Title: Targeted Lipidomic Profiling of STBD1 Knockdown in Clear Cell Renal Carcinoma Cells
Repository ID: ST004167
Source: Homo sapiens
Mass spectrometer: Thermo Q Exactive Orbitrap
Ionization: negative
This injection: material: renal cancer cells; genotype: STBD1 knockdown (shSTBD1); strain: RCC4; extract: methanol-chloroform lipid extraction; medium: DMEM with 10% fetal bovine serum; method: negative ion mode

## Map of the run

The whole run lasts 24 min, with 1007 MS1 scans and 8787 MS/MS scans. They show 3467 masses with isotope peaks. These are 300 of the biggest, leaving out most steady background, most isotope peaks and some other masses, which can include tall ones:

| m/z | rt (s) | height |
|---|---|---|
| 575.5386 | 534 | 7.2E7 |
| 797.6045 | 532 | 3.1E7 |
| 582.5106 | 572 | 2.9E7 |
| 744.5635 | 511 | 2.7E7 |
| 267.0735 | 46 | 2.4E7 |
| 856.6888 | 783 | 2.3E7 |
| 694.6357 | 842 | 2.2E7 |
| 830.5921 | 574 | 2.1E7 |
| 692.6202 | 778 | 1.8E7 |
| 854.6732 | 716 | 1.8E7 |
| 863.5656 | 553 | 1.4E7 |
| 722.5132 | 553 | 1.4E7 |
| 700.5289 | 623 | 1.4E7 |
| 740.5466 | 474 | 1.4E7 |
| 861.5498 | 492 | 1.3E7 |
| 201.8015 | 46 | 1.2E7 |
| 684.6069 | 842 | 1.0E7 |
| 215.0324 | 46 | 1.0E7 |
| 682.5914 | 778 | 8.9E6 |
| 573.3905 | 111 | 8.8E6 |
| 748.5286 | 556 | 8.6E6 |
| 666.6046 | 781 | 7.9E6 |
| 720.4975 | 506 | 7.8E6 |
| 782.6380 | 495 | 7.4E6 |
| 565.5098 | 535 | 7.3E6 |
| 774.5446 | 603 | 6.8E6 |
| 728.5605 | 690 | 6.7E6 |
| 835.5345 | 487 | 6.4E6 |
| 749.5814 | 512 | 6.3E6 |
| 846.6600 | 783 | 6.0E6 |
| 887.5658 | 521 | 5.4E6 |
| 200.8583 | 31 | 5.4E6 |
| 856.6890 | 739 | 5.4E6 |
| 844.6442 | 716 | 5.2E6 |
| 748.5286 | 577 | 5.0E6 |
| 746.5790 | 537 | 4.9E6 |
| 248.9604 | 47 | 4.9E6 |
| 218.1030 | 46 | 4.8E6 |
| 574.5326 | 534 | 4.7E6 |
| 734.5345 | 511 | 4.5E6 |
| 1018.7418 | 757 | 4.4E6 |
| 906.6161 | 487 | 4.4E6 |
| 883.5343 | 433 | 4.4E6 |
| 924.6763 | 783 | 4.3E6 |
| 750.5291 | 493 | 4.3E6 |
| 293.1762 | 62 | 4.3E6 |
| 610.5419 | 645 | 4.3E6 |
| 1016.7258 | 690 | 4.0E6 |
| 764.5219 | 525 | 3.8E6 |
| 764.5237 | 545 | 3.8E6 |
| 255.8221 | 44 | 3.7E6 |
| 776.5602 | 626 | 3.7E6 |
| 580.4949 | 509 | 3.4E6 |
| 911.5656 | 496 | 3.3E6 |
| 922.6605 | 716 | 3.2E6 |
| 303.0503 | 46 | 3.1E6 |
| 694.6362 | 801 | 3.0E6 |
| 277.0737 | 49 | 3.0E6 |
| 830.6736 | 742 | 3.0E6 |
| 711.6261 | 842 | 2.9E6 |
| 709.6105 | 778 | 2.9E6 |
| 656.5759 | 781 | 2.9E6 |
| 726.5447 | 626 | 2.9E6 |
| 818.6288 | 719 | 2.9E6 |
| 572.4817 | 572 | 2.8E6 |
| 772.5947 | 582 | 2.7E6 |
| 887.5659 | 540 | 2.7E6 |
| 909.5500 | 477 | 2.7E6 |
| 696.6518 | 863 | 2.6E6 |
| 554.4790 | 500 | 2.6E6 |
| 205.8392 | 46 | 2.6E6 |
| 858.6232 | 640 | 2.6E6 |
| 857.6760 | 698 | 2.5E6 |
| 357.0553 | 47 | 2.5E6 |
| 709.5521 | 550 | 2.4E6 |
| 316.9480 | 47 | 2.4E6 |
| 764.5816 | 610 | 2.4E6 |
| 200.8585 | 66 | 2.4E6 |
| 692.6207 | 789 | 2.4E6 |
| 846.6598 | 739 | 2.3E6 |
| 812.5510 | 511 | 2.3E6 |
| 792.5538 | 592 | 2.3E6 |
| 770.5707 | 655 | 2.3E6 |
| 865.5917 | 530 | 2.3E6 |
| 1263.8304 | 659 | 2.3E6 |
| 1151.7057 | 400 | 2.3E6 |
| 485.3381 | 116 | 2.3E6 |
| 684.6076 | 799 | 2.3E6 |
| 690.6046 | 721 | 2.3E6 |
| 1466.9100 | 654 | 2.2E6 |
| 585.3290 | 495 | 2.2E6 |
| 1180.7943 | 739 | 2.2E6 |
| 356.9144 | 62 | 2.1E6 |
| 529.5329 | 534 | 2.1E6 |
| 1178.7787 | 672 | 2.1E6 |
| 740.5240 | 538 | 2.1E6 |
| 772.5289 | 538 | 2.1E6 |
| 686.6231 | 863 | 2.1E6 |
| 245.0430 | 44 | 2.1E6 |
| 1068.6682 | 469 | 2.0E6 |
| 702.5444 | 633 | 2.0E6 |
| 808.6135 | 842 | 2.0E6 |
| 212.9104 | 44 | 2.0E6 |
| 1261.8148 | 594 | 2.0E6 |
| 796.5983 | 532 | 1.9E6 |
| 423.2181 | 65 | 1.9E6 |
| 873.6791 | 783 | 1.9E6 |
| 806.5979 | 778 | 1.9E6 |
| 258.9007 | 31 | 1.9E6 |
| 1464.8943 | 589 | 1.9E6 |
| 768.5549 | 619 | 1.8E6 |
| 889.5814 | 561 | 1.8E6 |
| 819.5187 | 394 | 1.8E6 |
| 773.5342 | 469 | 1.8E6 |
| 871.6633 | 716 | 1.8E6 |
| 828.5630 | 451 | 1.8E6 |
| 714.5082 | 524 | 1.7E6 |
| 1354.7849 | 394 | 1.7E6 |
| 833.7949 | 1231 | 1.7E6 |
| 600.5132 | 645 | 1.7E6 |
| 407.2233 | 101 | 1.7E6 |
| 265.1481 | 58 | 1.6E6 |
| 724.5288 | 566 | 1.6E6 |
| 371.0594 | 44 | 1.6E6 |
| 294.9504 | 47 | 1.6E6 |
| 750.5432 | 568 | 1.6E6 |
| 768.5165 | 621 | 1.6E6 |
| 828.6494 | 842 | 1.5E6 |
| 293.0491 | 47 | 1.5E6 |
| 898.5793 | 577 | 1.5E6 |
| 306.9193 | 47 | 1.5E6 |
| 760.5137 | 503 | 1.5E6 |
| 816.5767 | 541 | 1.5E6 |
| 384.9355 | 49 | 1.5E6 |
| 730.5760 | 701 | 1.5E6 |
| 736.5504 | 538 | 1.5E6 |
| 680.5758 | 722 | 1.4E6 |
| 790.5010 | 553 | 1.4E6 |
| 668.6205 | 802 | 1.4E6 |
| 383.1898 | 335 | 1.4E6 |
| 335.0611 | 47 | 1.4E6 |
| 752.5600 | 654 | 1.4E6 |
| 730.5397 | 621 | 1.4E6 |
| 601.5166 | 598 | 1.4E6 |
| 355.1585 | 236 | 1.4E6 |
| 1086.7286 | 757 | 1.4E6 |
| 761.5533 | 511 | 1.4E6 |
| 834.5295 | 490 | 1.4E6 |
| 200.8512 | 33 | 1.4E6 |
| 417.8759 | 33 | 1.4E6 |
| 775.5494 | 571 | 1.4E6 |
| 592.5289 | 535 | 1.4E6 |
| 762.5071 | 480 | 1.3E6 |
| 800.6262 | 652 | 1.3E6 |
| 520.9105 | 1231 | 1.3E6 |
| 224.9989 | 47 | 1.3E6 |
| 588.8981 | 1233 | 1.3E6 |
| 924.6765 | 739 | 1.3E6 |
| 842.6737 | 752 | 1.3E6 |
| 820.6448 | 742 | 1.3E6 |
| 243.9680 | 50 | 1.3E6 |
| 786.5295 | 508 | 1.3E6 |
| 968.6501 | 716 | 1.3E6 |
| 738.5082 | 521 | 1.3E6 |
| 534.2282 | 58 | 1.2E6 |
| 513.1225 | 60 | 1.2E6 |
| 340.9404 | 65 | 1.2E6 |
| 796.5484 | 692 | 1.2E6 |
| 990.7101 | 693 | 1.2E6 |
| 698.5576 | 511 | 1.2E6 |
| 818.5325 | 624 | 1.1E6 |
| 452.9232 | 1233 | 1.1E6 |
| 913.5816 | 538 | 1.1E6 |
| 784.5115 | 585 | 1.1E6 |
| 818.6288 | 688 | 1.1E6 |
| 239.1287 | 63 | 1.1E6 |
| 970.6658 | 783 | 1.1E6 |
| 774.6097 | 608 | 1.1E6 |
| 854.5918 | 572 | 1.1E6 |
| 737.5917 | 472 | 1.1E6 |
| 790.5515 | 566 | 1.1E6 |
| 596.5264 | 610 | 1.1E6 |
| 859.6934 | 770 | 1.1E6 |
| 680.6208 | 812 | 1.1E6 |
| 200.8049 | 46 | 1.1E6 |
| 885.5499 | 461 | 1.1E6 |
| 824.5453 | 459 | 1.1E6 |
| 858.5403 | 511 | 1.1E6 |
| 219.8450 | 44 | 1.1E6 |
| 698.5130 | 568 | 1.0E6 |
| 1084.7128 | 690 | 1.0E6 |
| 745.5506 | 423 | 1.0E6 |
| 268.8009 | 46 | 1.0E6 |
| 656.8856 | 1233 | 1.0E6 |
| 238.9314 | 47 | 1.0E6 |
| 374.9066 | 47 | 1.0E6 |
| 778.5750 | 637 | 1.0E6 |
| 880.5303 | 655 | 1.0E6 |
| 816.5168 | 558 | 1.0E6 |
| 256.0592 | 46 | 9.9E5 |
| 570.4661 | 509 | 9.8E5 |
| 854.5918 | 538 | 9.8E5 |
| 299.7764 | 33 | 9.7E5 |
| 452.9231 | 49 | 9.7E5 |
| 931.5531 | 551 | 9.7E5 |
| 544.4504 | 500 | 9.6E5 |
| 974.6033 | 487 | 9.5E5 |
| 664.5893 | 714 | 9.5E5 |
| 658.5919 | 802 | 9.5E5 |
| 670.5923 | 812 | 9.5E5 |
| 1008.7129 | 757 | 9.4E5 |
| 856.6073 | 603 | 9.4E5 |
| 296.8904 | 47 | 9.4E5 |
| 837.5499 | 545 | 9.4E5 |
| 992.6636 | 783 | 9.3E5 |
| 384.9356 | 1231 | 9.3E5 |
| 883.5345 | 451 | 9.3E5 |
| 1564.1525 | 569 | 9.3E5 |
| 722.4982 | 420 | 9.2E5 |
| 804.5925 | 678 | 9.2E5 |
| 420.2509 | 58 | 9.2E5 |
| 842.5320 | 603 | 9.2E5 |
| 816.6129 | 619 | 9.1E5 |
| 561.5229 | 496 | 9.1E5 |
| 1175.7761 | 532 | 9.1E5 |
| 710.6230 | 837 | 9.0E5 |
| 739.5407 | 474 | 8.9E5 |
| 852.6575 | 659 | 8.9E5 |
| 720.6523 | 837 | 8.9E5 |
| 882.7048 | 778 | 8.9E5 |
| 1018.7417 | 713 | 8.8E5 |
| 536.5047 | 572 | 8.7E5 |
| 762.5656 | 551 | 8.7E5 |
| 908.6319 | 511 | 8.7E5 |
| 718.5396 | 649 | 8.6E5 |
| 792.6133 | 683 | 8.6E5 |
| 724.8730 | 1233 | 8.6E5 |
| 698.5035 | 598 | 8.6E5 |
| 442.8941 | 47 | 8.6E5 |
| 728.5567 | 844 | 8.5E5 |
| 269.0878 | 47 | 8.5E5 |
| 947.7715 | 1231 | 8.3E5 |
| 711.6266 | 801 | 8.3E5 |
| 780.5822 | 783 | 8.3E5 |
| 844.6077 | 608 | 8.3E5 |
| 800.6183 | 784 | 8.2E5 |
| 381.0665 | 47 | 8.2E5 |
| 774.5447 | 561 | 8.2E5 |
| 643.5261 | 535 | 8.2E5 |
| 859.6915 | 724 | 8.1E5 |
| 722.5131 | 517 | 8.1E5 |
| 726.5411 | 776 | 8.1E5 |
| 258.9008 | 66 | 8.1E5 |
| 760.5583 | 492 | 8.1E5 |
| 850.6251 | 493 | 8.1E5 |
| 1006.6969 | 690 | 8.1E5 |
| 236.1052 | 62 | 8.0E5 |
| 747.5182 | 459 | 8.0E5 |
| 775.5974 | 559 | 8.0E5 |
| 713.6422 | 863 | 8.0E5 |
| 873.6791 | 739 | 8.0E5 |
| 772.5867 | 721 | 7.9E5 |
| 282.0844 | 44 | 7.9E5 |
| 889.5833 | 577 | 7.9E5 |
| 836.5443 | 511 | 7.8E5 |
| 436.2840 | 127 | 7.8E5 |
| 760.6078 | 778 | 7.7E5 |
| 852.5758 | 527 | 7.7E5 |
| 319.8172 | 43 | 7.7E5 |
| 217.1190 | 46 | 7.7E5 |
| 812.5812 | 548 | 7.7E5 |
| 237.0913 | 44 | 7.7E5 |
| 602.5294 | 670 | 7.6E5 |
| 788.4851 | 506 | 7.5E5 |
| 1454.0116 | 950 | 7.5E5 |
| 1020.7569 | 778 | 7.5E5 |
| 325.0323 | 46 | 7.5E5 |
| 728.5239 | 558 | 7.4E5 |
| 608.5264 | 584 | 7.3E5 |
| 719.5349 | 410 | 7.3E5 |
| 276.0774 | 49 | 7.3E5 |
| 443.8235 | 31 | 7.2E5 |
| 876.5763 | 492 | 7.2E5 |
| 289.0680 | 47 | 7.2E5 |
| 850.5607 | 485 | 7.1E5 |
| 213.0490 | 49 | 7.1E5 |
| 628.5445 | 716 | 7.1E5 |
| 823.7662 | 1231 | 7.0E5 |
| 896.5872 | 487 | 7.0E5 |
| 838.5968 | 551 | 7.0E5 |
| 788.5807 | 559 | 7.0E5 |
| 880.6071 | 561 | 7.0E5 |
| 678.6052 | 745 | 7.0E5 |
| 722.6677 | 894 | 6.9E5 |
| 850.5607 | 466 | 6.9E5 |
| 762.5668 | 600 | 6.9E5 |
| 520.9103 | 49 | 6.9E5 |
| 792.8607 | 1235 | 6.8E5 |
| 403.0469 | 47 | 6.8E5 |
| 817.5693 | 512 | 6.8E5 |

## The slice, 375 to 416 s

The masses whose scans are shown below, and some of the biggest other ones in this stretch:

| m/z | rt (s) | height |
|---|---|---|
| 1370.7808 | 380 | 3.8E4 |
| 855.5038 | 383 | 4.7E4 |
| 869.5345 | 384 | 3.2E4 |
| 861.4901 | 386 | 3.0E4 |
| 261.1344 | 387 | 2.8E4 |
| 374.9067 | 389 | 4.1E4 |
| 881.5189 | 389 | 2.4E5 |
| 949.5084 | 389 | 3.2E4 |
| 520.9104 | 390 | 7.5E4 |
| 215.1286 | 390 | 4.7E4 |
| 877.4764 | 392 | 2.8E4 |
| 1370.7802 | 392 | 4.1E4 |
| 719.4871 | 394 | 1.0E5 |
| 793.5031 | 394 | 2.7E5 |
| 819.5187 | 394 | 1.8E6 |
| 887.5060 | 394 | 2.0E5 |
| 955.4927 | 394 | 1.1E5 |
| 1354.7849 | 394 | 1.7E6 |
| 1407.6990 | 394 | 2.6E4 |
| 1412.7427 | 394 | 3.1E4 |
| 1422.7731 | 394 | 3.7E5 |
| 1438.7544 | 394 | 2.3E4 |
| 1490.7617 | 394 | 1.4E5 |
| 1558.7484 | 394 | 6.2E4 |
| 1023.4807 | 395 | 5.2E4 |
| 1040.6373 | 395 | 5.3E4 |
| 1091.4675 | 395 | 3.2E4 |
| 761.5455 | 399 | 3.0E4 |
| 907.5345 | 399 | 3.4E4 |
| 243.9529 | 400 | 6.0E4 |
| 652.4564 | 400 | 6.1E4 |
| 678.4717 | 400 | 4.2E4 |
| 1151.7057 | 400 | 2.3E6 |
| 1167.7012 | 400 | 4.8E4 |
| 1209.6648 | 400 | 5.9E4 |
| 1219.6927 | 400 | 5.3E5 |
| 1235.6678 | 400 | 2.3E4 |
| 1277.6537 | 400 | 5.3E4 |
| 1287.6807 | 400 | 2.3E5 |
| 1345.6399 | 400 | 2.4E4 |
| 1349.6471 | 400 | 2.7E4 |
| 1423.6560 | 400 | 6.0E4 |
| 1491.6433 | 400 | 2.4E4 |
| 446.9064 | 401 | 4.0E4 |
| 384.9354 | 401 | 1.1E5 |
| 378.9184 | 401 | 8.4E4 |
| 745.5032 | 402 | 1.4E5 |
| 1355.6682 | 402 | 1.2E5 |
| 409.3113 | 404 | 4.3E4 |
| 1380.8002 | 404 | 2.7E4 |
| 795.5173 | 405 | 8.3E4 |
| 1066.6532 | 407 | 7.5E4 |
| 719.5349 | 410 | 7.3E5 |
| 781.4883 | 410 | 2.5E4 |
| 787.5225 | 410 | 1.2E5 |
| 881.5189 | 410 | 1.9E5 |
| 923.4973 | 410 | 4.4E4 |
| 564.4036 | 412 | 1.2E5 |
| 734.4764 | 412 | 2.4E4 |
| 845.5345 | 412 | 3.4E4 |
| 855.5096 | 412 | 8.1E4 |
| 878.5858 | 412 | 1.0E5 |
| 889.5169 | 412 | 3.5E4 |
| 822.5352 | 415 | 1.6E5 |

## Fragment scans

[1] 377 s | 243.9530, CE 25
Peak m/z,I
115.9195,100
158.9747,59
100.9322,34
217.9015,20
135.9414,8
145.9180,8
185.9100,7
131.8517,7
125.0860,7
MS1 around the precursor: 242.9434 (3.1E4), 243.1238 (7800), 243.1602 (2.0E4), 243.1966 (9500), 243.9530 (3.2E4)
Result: Likely inorganic or metal-containing ion.

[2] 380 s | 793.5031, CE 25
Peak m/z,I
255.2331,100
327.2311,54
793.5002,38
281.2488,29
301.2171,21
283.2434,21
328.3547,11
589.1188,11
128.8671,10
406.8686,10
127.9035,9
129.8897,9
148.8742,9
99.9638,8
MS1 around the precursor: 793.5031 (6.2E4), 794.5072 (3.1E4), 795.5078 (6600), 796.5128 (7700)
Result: Ion C44H74O10P-, likely [M-H]- of C44H75O10P; structure open. Likely class: Glycerophospholipids.
Assigned peaks:
  793.5002 = precursor
  327.2311 = C15H36O5P-
  301.2171 = C20H29O2-
  283.2434 = C21H31-
  281.2488 = C18H33O2-
  255.2331 = C16H31O2-

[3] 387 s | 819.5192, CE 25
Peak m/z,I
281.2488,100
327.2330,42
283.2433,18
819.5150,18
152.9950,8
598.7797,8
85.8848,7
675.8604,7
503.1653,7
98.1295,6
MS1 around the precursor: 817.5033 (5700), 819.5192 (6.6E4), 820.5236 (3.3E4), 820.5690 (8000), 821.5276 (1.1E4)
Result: Lipid: PG 18:1_22:6 (C46H77O10P, [M-H]-).
Assigned peaks:
  819.5150 = precursor
  327.2330 = C22H31O2-
  283.2433 = C21H31-
  281.2488 = C18H33O2-
  152.9950 = C3H6O5P-

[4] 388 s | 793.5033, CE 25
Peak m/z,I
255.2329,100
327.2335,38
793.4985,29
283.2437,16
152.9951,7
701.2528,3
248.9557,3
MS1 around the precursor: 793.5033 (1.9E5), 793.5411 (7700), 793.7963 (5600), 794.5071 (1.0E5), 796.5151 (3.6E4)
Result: PG 16:0_22:6, C44H75O10P, [M-H]-; phosphatidylglycerol (or its isomer BMP) by its class-specific fragments.
Assigned peaks:
  793.4985 = precursor
  327.2335 = C22H31O2-
  283.2437 = C21H31-
  255.2329 = C16H31O2-
  152.9951 = C3H6O5P-

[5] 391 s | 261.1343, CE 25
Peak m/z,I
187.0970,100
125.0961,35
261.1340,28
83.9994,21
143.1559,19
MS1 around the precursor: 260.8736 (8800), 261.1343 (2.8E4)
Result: Ion formula C12H21O6-; adduct and structure open.
Assigned peaks:
  261.1340 = precursor
  187.0970 = C9H15O4- (C3H6O2 lost)

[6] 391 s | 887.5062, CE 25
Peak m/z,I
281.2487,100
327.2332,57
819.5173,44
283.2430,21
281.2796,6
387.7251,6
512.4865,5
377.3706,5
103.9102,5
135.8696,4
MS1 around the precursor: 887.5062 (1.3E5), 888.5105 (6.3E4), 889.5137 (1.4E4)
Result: Appears at about the same time as scan 3, and together they fit one molecule, C46H77O10P, as [M-H]- there and [M-H+HCOONa]- here. The ion is then C47H77NaO12P-.
Assigned peaks:
  327.2332 = C22H31O2-
  283.2430 = C21H31-
  281.2487 = C18H33O2-

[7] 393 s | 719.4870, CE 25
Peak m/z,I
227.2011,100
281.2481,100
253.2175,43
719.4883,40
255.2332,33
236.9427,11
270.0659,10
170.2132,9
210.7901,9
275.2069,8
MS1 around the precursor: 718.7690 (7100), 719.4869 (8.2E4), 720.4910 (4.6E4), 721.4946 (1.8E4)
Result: Ion C38H72O10P-, likely [M-H]- of C38H73O10P; structure open. Likely class: Glycerophospholipids.
Assigned peaks:
  719.4883 = precursor
  281.2481 = C18H33O2-
  255.2332 = C16H31O2-
  253.2175 = C16H29O2-
  227.2011 = C14H27O2-

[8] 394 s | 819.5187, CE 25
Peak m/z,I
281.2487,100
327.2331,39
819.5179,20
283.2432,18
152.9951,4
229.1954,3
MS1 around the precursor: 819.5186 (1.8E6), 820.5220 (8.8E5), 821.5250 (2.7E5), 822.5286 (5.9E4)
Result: Level 3: PG 18:1_22:6 | C46H77O10P | [M-H]-.
Assigned peaks:
  819.5179 = precursor
  327.2331 = C22H31O2-
  283.2432 = C21H31-
  281.2487 = C18H33O2-
  152.9951 = C3H6O5P-

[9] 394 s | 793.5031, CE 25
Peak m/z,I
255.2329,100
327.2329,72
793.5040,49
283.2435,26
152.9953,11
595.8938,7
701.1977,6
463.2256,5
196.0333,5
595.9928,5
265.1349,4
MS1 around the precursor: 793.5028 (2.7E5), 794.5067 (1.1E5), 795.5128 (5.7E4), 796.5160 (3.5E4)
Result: phosphatidylglycerol (or its isomer BMP); PG 16:0_22:6; C44H75O10P; [M-H]-.
Assigned peaks:
  793.5040 = precursor
  463.2256 = C25H36O6P-
  327.2329 = C22H31O2-
  283.2435 = C21H31-
  255.2329 = C16H31O2-
  152.9953 = C3H6O5P-

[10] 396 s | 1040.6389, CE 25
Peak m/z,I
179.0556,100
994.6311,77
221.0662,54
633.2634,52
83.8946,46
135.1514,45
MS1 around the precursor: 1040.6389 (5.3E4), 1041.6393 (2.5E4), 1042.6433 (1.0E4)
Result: Best ion formula, uncertain: C51H94NO20-.
Assigned peaks:
  994.6311 = C50H92NO18- (CH2O2 lost)
  221.0662 = C8H13O7-
  179.0556 = C6H11O6-

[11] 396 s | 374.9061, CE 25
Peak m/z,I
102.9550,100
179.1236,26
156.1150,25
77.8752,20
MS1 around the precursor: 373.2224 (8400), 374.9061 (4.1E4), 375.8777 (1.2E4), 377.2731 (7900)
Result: Likely salt cluster ion: C5H5O10ClNa5-. A better scan would help confirm this.

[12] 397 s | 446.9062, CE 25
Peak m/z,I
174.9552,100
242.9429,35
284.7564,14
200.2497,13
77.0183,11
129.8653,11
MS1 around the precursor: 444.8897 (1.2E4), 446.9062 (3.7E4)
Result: Likely inorganic or metal-containing ion.

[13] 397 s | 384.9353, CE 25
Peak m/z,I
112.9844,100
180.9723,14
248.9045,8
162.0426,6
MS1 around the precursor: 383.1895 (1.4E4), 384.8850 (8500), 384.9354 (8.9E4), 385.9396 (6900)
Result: Likely salt cluster ion: C6O6F9Na2-.

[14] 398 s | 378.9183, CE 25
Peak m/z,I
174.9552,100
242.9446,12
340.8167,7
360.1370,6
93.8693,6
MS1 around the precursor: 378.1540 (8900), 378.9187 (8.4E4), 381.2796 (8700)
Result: Likely inorganic or metal-containing ion.

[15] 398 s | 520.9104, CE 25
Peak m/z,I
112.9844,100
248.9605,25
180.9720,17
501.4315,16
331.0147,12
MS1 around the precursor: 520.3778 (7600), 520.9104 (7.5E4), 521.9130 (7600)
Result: Likely inorganic or metal-containing ion.

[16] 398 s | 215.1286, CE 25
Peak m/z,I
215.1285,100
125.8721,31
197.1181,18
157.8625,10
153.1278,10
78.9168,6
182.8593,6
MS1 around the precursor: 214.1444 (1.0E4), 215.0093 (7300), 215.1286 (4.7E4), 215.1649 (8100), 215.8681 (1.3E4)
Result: Ion C11H19O4-, likely [M-H]- of C11H20O4; structure open.

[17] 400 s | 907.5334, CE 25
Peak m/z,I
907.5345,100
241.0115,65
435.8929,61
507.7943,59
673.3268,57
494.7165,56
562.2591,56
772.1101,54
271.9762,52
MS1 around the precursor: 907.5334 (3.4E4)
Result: Ion formula C49H80O13P-; adduct and structure open. A better scan would help confirm this.

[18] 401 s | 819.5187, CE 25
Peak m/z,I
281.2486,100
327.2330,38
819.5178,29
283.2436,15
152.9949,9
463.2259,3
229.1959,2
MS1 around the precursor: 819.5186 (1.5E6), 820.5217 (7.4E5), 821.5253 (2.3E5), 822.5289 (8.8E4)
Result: Level 3: PG 18:1_22:6 | C46H77O10P | [M-H]-.
Assigned peaks:
  819.5178 = precursor
  327.2330 = C22H31O2-
  283.2436 = C21H31-
  281.2486 = C18H33O2-
  152.9949 = C3H6O5P-

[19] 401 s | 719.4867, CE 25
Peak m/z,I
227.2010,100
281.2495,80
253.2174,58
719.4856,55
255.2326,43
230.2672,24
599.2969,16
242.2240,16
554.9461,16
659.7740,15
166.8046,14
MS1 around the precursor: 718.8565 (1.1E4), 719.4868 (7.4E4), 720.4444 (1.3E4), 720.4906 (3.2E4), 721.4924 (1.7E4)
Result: Ion C38H72O10P-, likely [M-H]- of C38H73O10P; structure open. Likely class: Glycerophospholipids.
Assigned peaks:
  719.4856 = precursor
  255.2326 = C16H31O2-
  253.2174 = C16H29O2-
  227.2010 = C14H27O2-

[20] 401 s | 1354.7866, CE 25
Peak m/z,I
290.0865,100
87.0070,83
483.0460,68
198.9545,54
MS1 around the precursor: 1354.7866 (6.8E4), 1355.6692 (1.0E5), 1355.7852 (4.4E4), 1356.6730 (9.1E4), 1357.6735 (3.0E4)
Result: Best ion formula, uncertain: C65H116N3O26-.

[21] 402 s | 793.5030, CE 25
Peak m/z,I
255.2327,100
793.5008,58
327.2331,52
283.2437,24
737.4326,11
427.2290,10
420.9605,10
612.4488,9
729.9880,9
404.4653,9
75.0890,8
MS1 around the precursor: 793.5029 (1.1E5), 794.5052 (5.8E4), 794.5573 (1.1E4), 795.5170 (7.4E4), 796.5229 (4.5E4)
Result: Best ion formula, uncertain: C44H74O10P-.
Assigned peaks:
  793.5008 = precursor
  327.2331 = C22H31O2-
  283.2437 = C21H31-
  255.2327 = C16H31O2-

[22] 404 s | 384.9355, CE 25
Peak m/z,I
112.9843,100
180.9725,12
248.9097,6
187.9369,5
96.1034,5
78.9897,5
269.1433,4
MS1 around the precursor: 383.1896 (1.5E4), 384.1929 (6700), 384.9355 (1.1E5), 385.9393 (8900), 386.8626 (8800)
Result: Likely salt cluster ion: C6O6F9Na2-.

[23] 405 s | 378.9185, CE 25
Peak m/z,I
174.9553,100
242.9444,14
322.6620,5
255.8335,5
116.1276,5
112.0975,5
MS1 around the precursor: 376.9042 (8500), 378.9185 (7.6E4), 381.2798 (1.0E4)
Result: Likely inorganic or metal-containing ion.

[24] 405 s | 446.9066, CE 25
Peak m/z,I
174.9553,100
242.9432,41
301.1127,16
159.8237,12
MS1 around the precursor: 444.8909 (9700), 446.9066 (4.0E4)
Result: Likely inorganic or metal-containing ion.

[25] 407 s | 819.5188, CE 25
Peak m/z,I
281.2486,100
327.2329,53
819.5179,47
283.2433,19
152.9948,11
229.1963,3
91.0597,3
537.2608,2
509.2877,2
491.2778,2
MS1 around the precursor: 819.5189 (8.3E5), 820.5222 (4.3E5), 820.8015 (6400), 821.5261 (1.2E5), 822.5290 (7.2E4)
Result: Lipid: PG 18:1_22:6 (C46H77O10P, [M-H]-).
Assigned peaks:
  819.5179 = precursor
  327.2329 = C22H31O2-
  283.2433 = C21H31-
  281.2486 = C18H33O2-
  152.9948 = C3H6O5P-

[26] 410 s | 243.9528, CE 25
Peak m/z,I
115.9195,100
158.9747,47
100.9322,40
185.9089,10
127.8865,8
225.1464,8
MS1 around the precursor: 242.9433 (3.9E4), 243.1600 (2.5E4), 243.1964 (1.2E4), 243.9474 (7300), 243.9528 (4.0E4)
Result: Likely inorganic or metal-containing ion.

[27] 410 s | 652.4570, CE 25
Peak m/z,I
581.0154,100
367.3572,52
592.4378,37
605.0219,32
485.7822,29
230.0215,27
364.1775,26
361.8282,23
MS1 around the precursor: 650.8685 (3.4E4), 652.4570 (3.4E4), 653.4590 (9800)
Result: Lipid: LPC 24:0 (C32H66NO7P, [M+HCOO]-).
Assigned peaks:
  367.3572 = C24H47O2-
  230.0215 = C8H9NO5P-

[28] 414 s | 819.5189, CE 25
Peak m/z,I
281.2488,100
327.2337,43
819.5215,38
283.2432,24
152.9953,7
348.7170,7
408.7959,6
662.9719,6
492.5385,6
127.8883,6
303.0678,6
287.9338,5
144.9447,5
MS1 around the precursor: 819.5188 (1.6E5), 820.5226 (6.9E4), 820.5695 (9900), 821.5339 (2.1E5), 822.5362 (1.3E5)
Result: PG 18:1_22:6, C46H77O10P, [M-H]-; phosphatidylglycerol (or its isomer BMP) by its class-specific fragments.
Assigned peaks:
  819.5215 = precursor
  327.2337 = C22H31O2-
  283.2432 = C21H31-
  281.2488 = C18H33O2-
  152.9953 = C3H6O5P-

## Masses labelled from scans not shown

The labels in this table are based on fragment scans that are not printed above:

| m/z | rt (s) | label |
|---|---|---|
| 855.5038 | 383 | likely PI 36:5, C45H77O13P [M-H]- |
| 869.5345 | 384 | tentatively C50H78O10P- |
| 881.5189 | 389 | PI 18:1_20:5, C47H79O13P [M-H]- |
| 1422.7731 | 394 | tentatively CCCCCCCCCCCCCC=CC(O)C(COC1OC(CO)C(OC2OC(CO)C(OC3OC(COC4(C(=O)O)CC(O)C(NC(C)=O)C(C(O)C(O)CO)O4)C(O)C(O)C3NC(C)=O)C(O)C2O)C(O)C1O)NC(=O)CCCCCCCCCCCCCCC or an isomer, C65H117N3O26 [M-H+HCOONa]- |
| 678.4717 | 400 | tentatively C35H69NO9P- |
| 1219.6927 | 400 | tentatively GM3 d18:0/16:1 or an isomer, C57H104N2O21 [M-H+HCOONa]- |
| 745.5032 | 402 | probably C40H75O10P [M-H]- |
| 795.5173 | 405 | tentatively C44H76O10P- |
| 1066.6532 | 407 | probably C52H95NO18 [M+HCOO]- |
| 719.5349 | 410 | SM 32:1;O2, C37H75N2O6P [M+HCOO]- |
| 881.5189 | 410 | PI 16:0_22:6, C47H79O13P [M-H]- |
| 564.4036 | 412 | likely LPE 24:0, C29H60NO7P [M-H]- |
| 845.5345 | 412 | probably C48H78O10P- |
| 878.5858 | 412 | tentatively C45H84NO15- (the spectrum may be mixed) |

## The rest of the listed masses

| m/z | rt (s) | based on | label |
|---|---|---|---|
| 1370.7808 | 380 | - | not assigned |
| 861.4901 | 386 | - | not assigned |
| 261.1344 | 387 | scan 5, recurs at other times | C12H21O6- (perhaps background, or a peak's tail) |
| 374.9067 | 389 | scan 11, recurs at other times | probably a salt cluster ion (perhaps background, or a peak's tail) |
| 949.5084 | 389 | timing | probably [M-H+HCOONa]- of the molecule that gives 881.5189 (PI 18:1_20:5) |
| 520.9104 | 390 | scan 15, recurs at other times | probably an inorganic or metal-containing ion (perhaps background, or a peak's tail) |
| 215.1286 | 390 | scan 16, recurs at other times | probably C11H20O4 [M-H]- (perhaps background, or a peak's tail) |
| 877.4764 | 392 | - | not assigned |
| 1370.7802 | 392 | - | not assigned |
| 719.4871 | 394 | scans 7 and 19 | probably C38H73O10P [M-H]- |
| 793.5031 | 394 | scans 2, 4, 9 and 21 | PG 16:0_22:6 or its isomer BMP, C44H75O10P [M-H]- |
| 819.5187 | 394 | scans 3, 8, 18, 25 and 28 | PG 18:1_22:6 or its isomer BMP, C46H77O10P [M-H]- |
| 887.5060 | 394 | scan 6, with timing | probably [M-H+HCOONa]- of the molecule that gives 819.5187 (PG 18:1_22:6 or its isomer BMP) |
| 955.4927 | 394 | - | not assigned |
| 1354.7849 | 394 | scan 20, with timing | probably [M-H]- of the molecule that gives 1422.7731 (C65H117N3O26) |
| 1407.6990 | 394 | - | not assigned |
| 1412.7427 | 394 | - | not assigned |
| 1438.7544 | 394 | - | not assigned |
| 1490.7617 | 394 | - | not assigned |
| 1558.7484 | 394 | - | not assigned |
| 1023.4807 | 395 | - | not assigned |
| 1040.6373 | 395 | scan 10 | tentatively C51H94NO20- |
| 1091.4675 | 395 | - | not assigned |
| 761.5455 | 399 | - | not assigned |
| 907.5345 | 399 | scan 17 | probably C49H80O13P- |
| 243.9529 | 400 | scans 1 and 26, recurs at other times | probably an inorganic or metal-containing ion (perhaps background, or a peak's tail) |
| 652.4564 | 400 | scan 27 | LPC 24:0, C32H66NO7P [M+HCOO]- |
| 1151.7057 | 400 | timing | probably [M-H]- of the molecule that gives 1219.6927 (tentatively GM3 d18:0/16:1 or an isomer) |
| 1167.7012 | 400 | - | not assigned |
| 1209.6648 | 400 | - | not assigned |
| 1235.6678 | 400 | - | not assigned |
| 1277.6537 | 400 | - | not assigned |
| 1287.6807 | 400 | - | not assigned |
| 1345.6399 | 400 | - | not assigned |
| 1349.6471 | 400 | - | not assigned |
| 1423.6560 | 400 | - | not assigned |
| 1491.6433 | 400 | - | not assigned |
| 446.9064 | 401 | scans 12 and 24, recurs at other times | probably an inorganic or metal-containing ion (perhaps background, or a peak's tail) |
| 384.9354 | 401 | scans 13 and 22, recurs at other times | probably a salt cluster ion (perhaps background, or a peak's tail) |
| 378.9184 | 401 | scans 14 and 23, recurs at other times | probably an inorganic or metal-containing ion (perhaps background, or a peak's tail) |
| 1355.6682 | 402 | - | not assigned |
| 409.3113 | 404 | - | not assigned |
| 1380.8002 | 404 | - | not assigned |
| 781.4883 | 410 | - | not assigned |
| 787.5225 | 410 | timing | probably [M+HCOO+HCOONa]- of the molecule that gives 719.5349 (SM 32:1;O2) |
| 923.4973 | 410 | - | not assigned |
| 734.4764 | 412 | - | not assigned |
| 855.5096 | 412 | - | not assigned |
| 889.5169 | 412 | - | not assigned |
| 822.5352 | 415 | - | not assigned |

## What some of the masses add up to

- At 389 s, 2 masses probably come from one molecule, PI 18:1_20:5 (C47H79O13P): 881.5189 [M-H]- and 949.5084 [M-H+HCOONa]-.
- At 394 s, 2 masses probably come from one molecule, PG 18:1_22:6 or its isomer BMP (C46H77O10P): 819.5187 [M-H]- and 887.5060 [M-H+HCOONa]-.
- At 394 s, 2 masses probably come from one molecule, tentatively CCCCCCCCCCCCCC=CC(O)C(COC1OC(CO)C(OC2OC(CO)C(OC3OC(COC4(C(=O)O)CC(O)C(NC(C)=O)C(C(O)C(O)CO)O4)C(O)C(O)C3NC(C)=O)C(O)C2O)C(O)C1O)NC(=O)CCCCCCCCCCCCCCC or an isomer (C65H117N3O26): 1422.7731 [M-H+HCOONa]- and 1354.7849 [M-H]-.
- At 400 s, 2 masses probably come from one molecule, tentatively GM3 d18:0/16:1 or an isomer (C57H104N2O21): 1219.6927 [M-H+HCOONa]- and 1151.7057 [M-H]-.
- At 410 s, 2 masses probably come from one molecule, SM 32:1;O2 (C37H75N2O6P): 719.5349 [M+HCOO]- and 787.5225 [M+HCOO+HCOONa]-.